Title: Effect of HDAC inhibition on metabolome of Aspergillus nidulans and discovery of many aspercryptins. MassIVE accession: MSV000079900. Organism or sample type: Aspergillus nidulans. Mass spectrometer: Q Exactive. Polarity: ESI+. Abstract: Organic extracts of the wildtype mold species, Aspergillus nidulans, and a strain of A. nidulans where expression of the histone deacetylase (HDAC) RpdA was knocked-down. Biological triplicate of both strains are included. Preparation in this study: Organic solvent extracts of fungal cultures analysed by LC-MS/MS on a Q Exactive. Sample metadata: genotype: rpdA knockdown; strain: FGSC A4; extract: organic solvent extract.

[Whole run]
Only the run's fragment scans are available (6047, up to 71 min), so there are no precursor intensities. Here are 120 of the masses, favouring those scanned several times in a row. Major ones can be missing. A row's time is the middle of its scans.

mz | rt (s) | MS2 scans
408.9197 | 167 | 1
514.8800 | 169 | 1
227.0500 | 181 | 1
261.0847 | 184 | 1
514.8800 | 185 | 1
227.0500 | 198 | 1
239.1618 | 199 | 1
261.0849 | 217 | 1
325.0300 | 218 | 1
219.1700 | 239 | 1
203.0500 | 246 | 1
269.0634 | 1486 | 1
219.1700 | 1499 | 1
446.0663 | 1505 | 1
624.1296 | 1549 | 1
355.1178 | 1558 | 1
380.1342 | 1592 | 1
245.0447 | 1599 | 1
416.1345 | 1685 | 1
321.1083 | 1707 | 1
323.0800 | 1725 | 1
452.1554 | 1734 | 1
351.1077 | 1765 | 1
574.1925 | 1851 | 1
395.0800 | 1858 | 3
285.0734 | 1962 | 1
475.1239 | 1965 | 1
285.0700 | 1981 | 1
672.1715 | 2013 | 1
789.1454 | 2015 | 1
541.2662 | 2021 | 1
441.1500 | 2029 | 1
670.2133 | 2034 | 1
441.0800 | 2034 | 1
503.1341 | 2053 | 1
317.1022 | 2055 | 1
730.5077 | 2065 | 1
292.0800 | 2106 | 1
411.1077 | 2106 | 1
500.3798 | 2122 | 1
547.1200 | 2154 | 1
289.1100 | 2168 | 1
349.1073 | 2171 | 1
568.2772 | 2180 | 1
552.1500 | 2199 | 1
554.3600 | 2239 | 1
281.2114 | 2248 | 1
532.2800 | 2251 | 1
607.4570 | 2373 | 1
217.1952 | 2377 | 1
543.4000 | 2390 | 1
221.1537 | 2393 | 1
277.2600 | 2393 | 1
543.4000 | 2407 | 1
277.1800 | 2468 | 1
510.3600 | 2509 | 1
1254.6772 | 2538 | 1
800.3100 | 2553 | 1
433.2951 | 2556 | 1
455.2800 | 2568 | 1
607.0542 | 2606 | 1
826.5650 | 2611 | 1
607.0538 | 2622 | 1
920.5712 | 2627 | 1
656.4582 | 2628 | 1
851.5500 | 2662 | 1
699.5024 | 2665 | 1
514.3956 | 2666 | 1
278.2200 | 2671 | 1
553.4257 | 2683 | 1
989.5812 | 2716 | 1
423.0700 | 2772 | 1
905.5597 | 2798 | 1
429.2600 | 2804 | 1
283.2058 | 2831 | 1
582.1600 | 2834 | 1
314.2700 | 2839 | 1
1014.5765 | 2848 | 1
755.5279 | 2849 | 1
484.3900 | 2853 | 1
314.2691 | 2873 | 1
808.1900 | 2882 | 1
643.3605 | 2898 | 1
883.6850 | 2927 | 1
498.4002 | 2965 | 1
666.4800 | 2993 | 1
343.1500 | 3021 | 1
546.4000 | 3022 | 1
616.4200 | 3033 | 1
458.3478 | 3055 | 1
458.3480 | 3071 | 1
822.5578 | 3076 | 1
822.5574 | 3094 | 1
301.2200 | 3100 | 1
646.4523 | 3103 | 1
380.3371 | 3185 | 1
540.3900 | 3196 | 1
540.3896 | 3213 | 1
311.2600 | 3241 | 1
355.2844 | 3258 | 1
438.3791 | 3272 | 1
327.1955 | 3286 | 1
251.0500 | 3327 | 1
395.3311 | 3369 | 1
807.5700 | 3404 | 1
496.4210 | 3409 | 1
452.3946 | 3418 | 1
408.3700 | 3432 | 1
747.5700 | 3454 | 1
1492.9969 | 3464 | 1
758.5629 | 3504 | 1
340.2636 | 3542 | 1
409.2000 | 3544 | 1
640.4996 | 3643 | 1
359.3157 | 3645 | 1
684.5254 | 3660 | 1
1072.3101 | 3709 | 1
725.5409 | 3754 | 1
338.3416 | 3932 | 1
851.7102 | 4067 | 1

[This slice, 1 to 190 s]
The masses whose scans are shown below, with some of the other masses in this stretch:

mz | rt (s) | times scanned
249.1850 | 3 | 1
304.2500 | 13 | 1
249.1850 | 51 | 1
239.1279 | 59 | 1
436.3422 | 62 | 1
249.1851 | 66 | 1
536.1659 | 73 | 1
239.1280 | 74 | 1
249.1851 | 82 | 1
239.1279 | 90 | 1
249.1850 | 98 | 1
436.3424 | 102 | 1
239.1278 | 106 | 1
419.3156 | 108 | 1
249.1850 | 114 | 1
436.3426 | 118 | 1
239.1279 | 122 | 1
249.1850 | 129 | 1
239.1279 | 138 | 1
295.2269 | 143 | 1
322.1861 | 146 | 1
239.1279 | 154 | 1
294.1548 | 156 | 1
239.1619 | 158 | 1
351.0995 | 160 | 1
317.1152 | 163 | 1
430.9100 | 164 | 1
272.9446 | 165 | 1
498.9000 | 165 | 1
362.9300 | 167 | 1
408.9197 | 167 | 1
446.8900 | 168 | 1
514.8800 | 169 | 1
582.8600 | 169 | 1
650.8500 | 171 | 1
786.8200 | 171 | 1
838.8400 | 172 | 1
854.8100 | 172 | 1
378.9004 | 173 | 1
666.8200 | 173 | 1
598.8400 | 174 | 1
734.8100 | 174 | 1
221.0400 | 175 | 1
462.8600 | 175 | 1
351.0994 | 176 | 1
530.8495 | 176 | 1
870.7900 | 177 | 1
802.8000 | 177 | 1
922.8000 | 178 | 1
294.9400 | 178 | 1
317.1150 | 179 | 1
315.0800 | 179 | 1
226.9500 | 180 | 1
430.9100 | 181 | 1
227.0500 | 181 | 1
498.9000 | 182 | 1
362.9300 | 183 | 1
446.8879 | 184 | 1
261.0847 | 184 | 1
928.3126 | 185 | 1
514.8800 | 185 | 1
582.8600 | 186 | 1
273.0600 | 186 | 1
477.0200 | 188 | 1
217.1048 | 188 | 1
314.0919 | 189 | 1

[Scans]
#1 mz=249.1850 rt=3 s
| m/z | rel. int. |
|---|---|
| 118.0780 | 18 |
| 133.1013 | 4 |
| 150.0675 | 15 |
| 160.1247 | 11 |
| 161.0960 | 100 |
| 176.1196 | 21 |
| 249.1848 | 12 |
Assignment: C16H25O2+; most likely C16H24O2 as [M+H]+. No structure assigned.
Peak formulas, by exact mass: 249.1848 C16H25O2+ (precursor); 176.1196 C12H16O+•; 161.0960 C11H13O+ (C5H12O lost); 160.1247 C12H16+•; 150.0675 C9H10O2+•; 133.1013 C10H13+; 118.0780 C9H10+•

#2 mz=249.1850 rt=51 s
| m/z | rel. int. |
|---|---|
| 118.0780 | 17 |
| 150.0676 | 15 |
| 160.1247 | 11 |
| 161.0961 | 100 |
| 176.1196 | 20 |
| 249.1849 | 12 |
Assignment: The ion is C16H25O2+.
Peak formulas, by exact mass: 249.1849 C16H25O2+ (precursor); 176.1196 C12H16O+•; 161.0961 C11H13O+ (C5H12O lost); 160.1247 C12H16+•; 150.0676 C9H10O2+•; 118.0780 C9H10+•

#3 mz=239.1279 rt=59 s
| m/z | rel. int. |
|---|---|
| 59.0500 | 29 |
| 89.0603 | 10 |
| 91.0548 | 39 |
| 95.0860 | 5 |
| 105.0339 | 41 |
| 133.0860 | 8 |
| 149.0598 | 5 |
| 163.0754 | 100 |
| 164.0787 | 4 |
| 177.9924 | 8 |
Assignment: C13H19O4+; most likely C13H18O4 as [M+H]+. No structure assigned.
Peak formulas, by exact mass: 163.0754 C10H11O2+ (C3H8O2 lost); 149.0598 C9H9O2+ (C4H10O2 lost); 133.0860 C6H13O3+; 105.0339 C7H5O+; 95.0860 C7H11+; 91.0548 C7H7+; 89.0603 C4H9O2+; 59.0500 C3H7O+

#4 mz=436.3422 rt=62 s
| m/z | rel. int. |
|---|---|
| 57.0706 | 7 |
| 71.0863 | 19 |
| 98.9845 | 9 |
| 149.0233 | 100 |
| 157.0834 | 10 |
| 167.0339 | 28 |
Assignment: C26H46NO4+; most likely C26H42O4 as [M+NH4]+. No structure assigned.
Possible structures for C26H42O4 [M+NH4]+ (probability): Dinonyl phthalate, CCCCCCCCCOC(=O)c1ccccc1C(=O)OCCCCCCCCC, p=11%; Octyl decyl phthalate, CCCCCCCCCCOC(=O)c1ccccc1C(=O)OCCCCCCCC, p=5%; 1-O-heptyl 2-O-undecyl benzene-1,2-dicarboxylate, CCCCCCCCCCCOC(=O)c1ccccc1C(=O)OCCCCCCC, p=4%; bis(2-ethylheptyl) benzene-1,2-dicarboxylate, CCCCCC(CC)COC(=O)c1ccccc1C(=O)OCC(CC)CCCCC, p=3%; something else, p=77%
Peak formulas, by exact mass: 167.0339 C8H7O4+; 149.0233 C8H5O3+; 71.0863 C5H11+; 57.0706 C4H9+

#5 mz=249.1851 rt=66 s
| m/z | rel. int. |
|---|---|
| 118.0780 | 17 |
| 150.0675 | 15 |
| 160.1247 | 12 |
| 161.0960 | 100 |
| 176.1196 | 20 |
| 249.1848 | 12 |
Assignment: The ion is C16H25O2+.
Peak formulas, by exact mass: 249.1848 C16H25O2+ (precursor); 176.1196 C12H16O+•; 161.0960 C11H13O+ (C5H12O lost); 160.1247 C12H16+•; 150.0675 C9H10O2+•; 118.0780 C9H10+•

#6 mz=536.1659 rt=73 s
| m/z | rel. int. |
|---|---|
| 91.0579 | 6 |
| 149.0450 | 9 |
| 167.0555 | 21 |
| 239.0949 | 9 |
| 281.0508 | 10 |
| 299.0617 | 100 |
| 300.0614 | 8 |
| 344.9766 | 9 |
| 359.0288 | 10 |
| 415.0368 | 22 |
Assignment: Likely siloxane background ion.

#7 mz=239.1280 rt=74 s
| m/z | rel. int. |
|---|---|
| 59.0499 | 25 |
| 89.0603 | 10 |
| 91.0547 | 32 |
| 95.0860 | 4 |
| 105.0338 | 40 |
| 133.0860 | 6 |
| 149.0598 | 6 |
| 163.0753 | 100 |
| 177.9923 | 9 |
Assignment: C13H19O4+; most likely C13H18O4 as [M+H]+. No structure assigned.
Peak formulas, by exact mass: 163.0753 C10H11O2+ (C3H8O2 lost); 149.0598 C9H9O2+ (C4H10O2 lost); 133.0860 C6H13O3+; 105.0338 C7H5O+; 95.0860 C7H11+; 91.0547 C7H7+; 89.0603 C4H9O2+; 59.0499 C3H7O+

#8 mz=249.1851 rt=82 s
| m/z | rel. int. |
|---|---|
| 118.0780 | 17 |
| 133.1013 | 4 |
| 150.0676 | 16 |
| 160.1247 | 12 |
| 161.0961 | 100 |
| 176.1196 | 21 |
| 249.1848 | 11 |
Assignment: The ion is C16H25O2+.
Peak formulas, by exact mass: 249.1848 C16H25O2+ (precursor); 176.1196 C12H16O+•; 161.0961 C11H13O+ (C5H12O lost); 160.1247 C12H16+•; 150.0676 C9H10O2+•; 133.1013 C10H13+; 118.0780 C9H10+•

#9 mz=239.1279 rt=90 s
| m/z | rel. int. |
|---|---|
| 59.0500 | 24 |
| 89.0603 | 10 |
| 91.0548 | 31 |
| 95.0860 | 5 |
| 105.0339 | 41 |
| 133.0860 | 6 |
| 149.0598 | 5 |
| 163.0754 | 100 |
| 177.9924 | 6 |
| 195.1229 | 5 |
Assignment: C13H19O4+; most likely C13H18O4 as [M+H]+. No structure assigned.
Peak formulas, by exact mass: 163.0754 C10H11O2+ (C3H8O2 lost); 149.0598 C9H9O2+ (C4H10O2 lost); 133.0860 C6H13O3+; 105.0339 C7H5O+; 95.0860 C7H11+; 91.0548 C7H7+; 89.0603 C4H9O2+; 59.0500 C3H7O+

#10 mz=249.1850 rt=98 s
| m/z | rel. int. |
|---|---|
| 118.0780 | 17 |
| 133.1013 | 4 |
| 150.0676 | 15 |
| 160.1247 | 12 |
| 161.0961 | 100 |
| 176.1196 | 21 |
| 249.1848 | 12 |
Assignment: The ion is C16H25O2+.
Peak formulas, by exact mass: 249.1848 C16H25O2+ (precursor); 176.1196 C12H16O+•; 161.0961 C11H13O+ (C5H12O lost); 160.1247 C12H16+•; 150.0676 C9H10O2+•; 133.1013 C10H13+; 118.0780 C9H10+•

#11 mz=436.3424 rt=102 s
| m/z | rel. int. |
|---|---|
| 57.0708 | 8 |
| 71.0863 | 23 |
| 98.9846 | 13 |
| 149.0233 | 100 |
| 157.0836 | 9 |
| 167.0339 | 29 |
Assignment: C26H46NO4+; most likely C26H42O4 as [M+NH4]+. No structure assigned.
Possible structures for C26H42O4 [M+NH4]+ (probability): Dinonyl phthalate, CCCCCCCCCOC(=O)c1ccccc1C(=O)OCCCCCCCCC, p=11%; Octyl decyl phthalate, CCCCCCCCCCOC(=O)c1ccccc1C(=O)OCCCCCCCC, p=5%; 1-O-heptyl 2-O-undecyl benzene-1,2-dicarboxylate, CCCCCCCCCCCOC(=O)c1ccccc1C(=O)OCCCCCCC, p=4%; bis(2-ethylheptyl) benzene-1,2-dicarboxylate, CCCCCC(CC)COC(=O)c1ccccc1C(=O)OCC(CC)CCCCC, p=3%; something else, p=77%
Peak formulas, by exact mass: 167.0339 C8H7O4+; 149.0233 C8H5O3+; 71.0863 C5H11+; 57.0708 C4H9+

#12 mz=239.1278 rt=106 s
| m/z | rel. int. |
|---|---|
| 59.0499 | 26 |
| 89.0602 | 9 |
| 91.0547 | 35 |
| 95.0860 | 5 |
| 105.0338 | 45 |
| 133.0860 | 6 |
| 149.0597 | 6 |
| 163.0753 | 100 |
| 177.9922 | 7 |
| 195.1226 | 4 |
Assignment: C13H19O4+; most likely C13H18O4 as [M+H]+. No structure assigned. Class: Benzene and substituted derivatives.
Peak formulas, by exact mass: 163.0753 C10H11O2+ (C3H8O2 lost); 149.0597 C9H9O2+ (C4H10O2 lost); 133.0860 C6H13O3+; 105.0338 C7H5O+; 95.0860 C7H11+; 91.0547 C7H7+; 89.0602 C4H9O2+; 59.0499 C3H7O+

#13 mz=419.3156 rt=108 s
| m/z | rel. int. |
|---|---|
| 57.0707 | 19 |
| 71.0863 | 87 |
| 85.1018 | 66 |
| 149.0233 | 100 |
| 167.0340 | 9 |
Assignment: C26H43O4+; most likely C26H42O4 as [M+H]+. No structure assigned. Class: Benzene and substituted derivatives.
Peak formulas, by exact mass: 167.0340 C8H7O4+; 149.0233 C8H5O3+; 85.1018 C6H13+; 71.0863 C5H11+; 57.0707 C4H9+

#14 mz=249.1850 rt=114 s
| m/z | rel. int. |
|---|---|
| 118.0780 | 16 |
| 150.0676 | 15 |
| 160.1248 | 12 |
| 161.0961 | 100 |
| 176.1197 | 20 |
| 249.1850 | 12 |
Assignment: The ion is C16H25O2+.
Peak formulas, by exact mass: 249.1850 C16H25O2+ (precursor); 176.1197 C12H16O+•; 161.0961 C11H13O+ (C5H12O lost); 160.1248 C12H16+•; 150.0676 C9H10O2+•; 118.0780 C9H10+•

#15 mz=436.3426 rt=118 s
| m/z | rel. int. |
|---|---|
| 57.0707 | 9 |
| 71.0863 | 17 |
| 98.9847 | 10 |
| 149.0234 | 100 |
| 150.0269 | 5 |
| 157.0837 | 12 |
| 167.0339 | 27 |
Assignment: C26H46NO4+; most likely C26H42O4 as [M+NH4]+. No structure assigned.
Possible structures for C26H42O4 [M+NH4]+ (probability): Dinonyl phthalate, CCCCCCCCCOC(=O)c1ccccc1C(=O)OCCCCCCCCC, p=11%; Octyl decyl phthalate, CCCCCCCCCCOC(=O)c1ccccc1C(=O)OCCCCCCCC, p=5%; 1-O-heptyl 2-O-undecyl benzene-1,2-dicarboxylate, CCCCCCCCCCCOC(=O)c1ccccc1C(=O)OCCCCCCC, p=4%; bis(2-ethylheptyl) benzene-1,2-dicarboxylate, CCCCCC(CC)COC(=O)c1ccccc1C(=O)OCC(CC)CCCCC, p=3%; something else, p=77%
Peak formulas, by exact mass: 167.0339 C8H7O4+; 149.0234 C8H5O3+; 71.0863 C5H11+; 57.0707 C4H9+

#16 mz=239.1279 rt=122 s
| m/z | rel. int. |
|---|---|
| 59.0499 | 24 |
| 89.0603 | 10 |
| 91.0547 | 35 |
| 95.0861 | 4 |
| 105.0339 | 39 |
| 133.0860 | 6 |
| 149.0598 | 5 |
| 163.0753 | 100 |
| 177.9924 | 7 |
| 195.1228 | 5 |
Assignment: C13H19O4+; most likely C13H18O4 as [M+H]+. No structure assigned.
Peak formulas, by exact mass: 163.0753 C10H11O2+ (C3H8O2 lost); 149.0598 C9H9O2+ (C4H10O2 lost); 133.0860 C6H13O3+; 105.0339 C7H5O+; 95.0861 C7H11+; 91.0547 C7H7+; 89.0603 C4H9O2+; 59.0499 C3H7O+

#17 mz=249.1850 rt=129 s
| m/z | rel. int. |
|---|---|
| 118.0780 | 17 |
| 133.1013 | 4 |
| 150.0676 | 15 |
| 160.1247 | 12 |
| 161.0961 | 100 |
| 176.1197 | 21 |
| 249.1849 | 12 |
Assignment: The ion is C16H25O2+.
Peak formulas, by exact mass: 249.1849 C16H25O2+ (precursor); 176.1197 C12H16O+•; 161.0961 C11H13O+ (C5H12O lost); 160.1247 C12H16+•; 150.0676 C9H10O2+•; 133.1013 C10H13+; 118.0780 C9H10+•

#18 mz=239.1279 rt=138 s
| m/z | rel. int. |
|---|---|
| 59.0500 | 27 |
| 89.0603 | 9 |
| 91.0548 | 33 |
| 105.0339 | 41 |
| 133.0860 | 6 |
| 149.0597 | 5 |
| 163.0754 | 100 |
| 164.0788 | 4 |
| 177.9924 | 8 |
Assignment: C13H19O4+; most likely C13H18O4 as [M+H]+. No structure assigned.
Peak formulas, by exact mass: 163.0754 C10H11O2+ (C3H8O2 lost); 149.0597 C9H9O2+ (C4H10O2 lost); 133.0860 C6H13O3+; 105.0339 C7H5O+; 91.0548 C7H7+; 89.0603 C4H9O2+; 59.0500 C3H7O+

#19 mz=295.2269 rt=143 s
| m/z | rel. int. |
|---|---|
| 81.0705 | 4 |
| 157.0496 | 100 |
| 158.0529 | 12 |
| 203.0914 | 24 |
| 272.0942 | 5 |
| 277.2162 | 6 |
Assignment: Tentative composition C18H31O3+. This spectrum alone may not be enough to confirm it. Some main peaks are unassigned, so the spectrum may be mixed.

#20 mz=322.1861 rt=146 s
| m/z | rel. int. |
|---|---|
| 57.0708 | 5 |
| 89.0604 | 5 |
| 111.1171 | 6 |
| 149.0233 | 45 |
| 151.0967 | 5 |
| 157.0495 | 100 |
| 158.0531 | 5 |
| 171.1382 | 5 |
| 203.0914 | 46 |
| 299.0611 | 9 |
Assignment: C14H28NO7+; most likely C14H24O7 as [M+NH4]+. No structure assigned.
Possible structures for C14H24O7 [M+NH4]+ (probability): CCCCOC(=O)CC(O)(CC(=O)OCC)C(=O)OCC, p=8%; triethyl 2-ethoxypropane-1,2,3-tricarboxylate, CCOC(=O)CC(CC(=O)OCC)(OCC)C(=O)OCC, p=7%; diethyl 2-(diethoxymethyl)-3-formylbutanedioate, CCOC(=O)C(C=O)C(C(=O)OCC)C(OCC)OCC, p=5%; something else, p=80%
Peak formulas, by exact mass: 203.0914 C9H15O5+; 171.1382 C10H19O2+; 157.0495 C7H9O4+; 151.0967 C6H15O4+; 149.0233 C8H5O3+; 111.1171 C8H15+; 89.0604 C4H9O2+; 57.0708 C4H9+

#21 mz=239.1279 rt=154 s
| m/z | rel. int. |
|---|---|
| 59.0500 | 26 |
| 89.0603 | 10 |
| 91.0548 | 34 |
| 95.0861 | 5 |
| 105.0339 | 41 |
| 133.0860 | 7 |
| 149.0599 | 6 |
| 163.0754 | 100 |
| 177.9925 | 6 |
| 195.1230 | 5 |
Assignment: C13H19O4+; most likely C13H18O4 as [M+H]+. No structure assigned.
Peak formulas, by exact mass: 163.0754 C10H11O2+ (C3H8O2 lost); 149.0599 C9H9O2+ (C4H10O2 lost); 133.0860 C6H13O3+; 105.0339 C7H5O+; 95.0861 C7H11+; 91.0548 C7H7+; 89.0603 C4H9O2+; 59.0500 C3H7O+

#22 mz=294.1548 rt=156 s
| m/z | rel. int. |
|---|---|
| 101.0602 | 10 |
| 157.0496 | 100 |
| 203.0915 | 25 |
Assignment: [M+NH4]+ of C12H20O7; probably Triethyl citrate, CCOC(=O)CC(O)(CC(=O)OCC)C(=O)OCC or a near isomer.
Possible structures for C12H20O7 [M+NH4]+ (probability): Triethyl citrate, CCOC(=O)CC(O)(CC(=O)OCC)C(=O)OCC, p=43%; something else, p=57%
Peak formulas, by exact mass: 203.0915 C9H15O5+ (C3H9NO2 lost); 157.0496 C7H9O4+; 101.0602 C5H9O2+

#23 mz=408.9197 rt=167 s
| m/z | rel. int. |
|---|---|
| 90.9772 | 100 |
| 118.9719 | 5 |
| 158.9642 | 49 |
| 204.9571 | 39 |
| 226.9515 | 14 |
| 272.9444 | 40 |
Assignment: Likely inorganic or metal-containing ion.

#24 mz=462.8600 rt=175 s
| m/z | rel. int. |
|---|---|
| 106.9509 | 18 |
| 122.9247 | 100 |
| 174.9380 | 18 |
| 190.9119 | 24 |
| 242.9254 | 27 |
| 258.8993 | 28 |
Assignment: Likely inorganic or metal-containing ion.

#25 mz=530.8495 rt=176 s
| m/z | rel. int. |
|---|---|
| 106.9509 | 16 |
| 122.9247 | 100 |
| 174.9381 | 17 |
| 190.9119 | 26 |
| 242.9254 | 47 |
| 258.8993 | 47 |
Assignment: Likely inorganic or metal-containing ion.

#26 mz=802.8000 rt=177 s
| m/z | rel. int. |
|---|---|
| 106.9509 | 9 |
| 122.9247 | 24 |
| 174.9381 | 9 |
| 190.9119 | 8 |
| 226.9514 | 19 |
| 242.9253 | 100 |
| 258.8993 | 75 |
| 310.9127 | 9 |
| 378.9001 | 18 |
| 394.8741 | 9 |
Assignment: Likely salt cluster ion: C11H7O18F6Na8K2+.

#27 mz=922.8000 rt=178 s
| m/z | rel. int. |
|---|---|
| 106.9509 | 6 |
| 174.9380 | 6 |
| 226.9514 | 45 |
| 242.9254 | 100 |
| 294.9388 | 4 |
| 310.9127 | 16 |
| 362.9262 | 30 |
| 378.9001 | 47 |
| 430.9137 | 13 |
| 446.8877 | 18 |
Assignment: Likely salt cluster ion: C13H9O22F6Na11K+.

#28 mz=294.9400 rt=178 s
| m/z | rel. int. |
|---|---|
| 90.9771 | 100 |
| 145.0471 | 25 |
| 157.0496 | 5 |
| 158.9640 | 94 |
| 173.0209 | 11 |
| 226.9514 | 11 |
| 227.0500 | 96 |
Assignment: Likely salt cluster ion.

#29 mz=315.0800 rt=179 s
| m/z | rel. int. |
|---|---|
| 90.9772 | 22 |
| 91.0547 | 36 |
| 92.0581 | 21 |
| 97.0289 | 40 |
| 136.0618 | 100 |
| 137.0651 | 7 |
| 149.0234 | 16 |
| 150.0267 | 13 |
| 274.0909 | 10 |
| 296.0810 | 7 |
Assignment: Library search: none. Formula: undetermined. Fragments with one fitting formula: 149.0234 C8H5O3+, 136.0618 C5H6N5+, 97.0289 C5H5O2+, 91.0547 C7H7+. Commonly read as 149.0234 (phthalate), 136.0618 (protonated adenine), 91.0547 (benzyl or tropylium), though other structures fit.

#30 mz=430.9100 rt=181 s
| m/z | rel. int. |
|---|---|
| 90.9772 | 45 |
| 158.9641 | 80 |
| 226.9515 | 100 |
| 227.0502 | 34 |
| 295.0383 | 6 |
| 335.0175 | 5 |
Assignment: Likely salt cluster ion.

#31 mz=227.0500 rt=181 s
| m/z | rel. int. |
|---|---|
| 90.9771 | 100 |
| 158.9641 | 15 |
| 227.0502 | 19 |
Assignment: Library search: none. Tentative formulas, best first: C7H16O4PS+, score 0.11.

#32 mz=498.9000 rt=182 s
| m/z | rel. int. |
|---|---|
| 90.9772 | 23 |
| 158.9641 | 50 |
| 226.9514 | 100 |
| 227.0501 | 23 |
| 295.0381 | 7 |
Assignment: Likely salt cluster ion.

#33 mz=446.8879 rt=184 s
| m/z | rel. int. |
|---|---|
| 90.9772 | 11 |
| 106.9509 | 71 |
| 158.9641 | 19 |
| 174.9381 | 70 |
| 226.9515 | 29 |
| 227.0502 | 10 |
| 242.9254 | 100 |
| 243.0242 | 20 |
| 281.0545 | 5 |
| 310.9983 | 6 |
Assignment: Likely inorganic or metal-containing ion.

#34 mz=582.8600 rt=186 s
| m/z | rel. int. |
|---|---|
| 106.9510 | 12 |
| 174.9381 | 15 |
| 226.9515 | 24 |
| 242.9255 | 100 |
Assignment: Likely inorganic or metal-containing ion.

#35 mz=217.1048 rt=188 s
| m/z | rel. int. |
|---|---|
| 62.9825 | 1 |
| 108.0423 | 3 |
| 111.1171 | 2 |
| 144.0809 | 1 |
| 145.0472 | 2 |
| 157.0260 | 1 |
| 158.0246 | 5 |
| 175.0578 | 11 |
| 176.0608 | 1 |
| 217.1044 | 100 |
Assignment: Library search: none. Formula: undetermined. Mass differences fit C3H6 to 175.0578.

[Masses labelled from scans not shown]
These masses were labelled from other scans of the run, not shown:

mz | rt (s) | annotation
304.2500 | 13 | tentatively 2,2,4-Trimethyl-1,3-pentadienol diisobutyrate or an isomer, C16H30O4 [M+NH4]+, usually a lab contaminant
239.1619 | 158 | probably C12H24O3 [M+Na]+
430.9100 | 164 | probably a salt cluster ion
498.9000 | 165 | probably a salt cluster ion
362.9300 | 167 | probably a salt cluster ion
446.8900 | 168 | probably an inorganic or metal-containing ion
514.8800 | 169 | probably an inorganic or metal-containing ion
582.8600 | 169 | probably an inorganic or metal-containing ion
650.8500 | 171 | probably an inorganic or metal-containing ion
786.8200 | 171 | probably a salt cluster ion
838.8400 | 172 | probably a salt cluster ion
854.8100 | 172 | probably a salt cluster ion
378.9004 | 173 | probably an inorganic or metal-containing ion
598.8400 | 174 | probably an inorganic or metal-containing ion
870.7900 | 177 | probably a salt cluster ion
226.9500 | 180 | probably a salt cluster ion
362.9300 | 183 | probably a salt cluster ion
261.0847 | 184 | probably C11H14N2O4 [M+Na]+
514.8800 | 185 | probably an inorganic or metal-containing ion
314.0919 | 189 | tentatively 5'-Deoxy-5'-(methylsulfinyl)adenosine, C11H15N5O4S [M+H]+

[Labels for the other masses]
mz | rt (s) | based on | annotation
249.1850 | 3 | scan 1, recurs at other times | probably C16H24O2 [M+H]+ (perhaps background, or a peak's tail)
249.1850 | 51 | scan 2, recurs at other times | C16H25O2+ (perhaps background, or a peak's tail)
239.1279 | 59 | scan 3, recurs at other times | probably C13H18O4 [M+H]+ (perhaps background, or a peak's tail)
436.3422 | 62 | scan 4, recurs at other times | probably C26H42O4 [M+NH4]+ (perhaps background, or a peak's tail)
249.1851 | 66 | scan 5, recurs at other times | C16H25O2+ (perhaps background, or a peak's tail)
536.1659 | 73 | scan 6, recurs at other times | probably a siloxane background ion (perhaps background, or a peak's tail)
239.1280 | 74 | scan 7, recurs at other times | probably C13H18O4 [M+H]+ (perhaps background, or a peak's tail)
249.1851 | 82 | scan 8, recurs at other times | C16H25O2+ (perhaps background, or a peak's tail)
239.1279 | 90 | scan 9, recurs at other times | probably C13H18O4 [M+H]+ (perhaps background, or a peak's tail)
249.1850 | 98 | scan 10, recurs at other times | C16H25O2+ (perhaps background, or a peak's tail)
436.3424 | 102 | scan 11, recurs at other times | probably C26H42O4 [M+NH4]+ (perhaps background, or a peak's tail)
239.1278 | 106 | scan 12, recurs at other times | probably C13H18O4 [M+H]+ (perhaps background, or a peak's tail)
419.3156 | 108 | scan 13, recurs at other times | probably C26H42O4 [M+H]+ (perhaps background, or a peak's tail)
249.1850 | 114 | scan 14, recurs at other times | C16H25O2+ (perhaps background, or a peak's tail)
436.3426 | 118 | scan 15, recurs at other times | probably C26H42O4 [M+NH4]+ (perhaps background, or a peak's tail)
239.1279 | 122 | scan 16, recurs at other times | probably C13H18O4 [M+H]+ (perhaps background, or a peak's tail)
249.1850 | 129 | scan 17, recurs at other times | C16H25O2+ (perhaps background, or a peak's tail)
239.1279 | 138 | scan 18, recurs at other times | probably C13H18O4 [M+H]+ (perhaps background, or a peak's tail)
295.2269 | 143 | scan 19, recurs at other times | tentatively C18H31O3+ (the spectrum may be mixed) (perhaps background, or a peak's tail)
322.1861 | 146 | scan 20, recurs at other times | probably C14H24O7 [M+NH4]+ (perhaps background, or a peak's tail)
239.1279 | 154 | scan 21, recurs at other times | probably C13H18O4 [M+H]+ (perhaps background, or a peak's tail)
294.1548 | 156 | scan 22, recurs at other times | likely Triethyl citrate or an isomer, C12H20O7 [M+NH4]+, usually a lab contaminant (perhaps background, or a peak's tail)
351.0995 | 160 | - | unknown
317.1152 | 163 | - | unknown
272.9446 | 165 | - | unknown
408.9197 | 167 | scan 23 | probably an inorganic or metal-containing ion
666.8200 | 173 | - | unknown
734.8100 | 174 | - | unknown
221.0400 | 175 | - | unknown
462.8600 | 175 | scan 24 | probably an inorganic or metal-containing ion
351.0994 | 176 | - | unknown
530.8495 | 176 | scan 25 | probably an inorganic or metal-containing ion
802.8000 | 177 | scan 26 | probably a salt cluster ion
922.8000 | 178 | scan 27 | probably a salt cluster ion
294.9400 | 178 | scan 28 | probably a salt cluster ion
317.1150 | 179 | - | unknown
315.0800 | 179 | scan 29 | unknown
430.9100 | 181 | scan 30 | probably a salt cluster ion
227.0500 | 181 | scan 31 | unknown
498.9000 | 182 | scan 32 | probably a salt cluster ion
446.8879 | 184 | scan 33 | probably an inorganic or metal-containing ion
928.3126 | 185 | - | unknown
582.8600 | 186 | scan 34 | probably an inorganic or metal-containing ion
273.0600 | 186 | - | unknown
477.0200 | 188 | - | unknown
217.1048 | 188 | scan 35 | unknown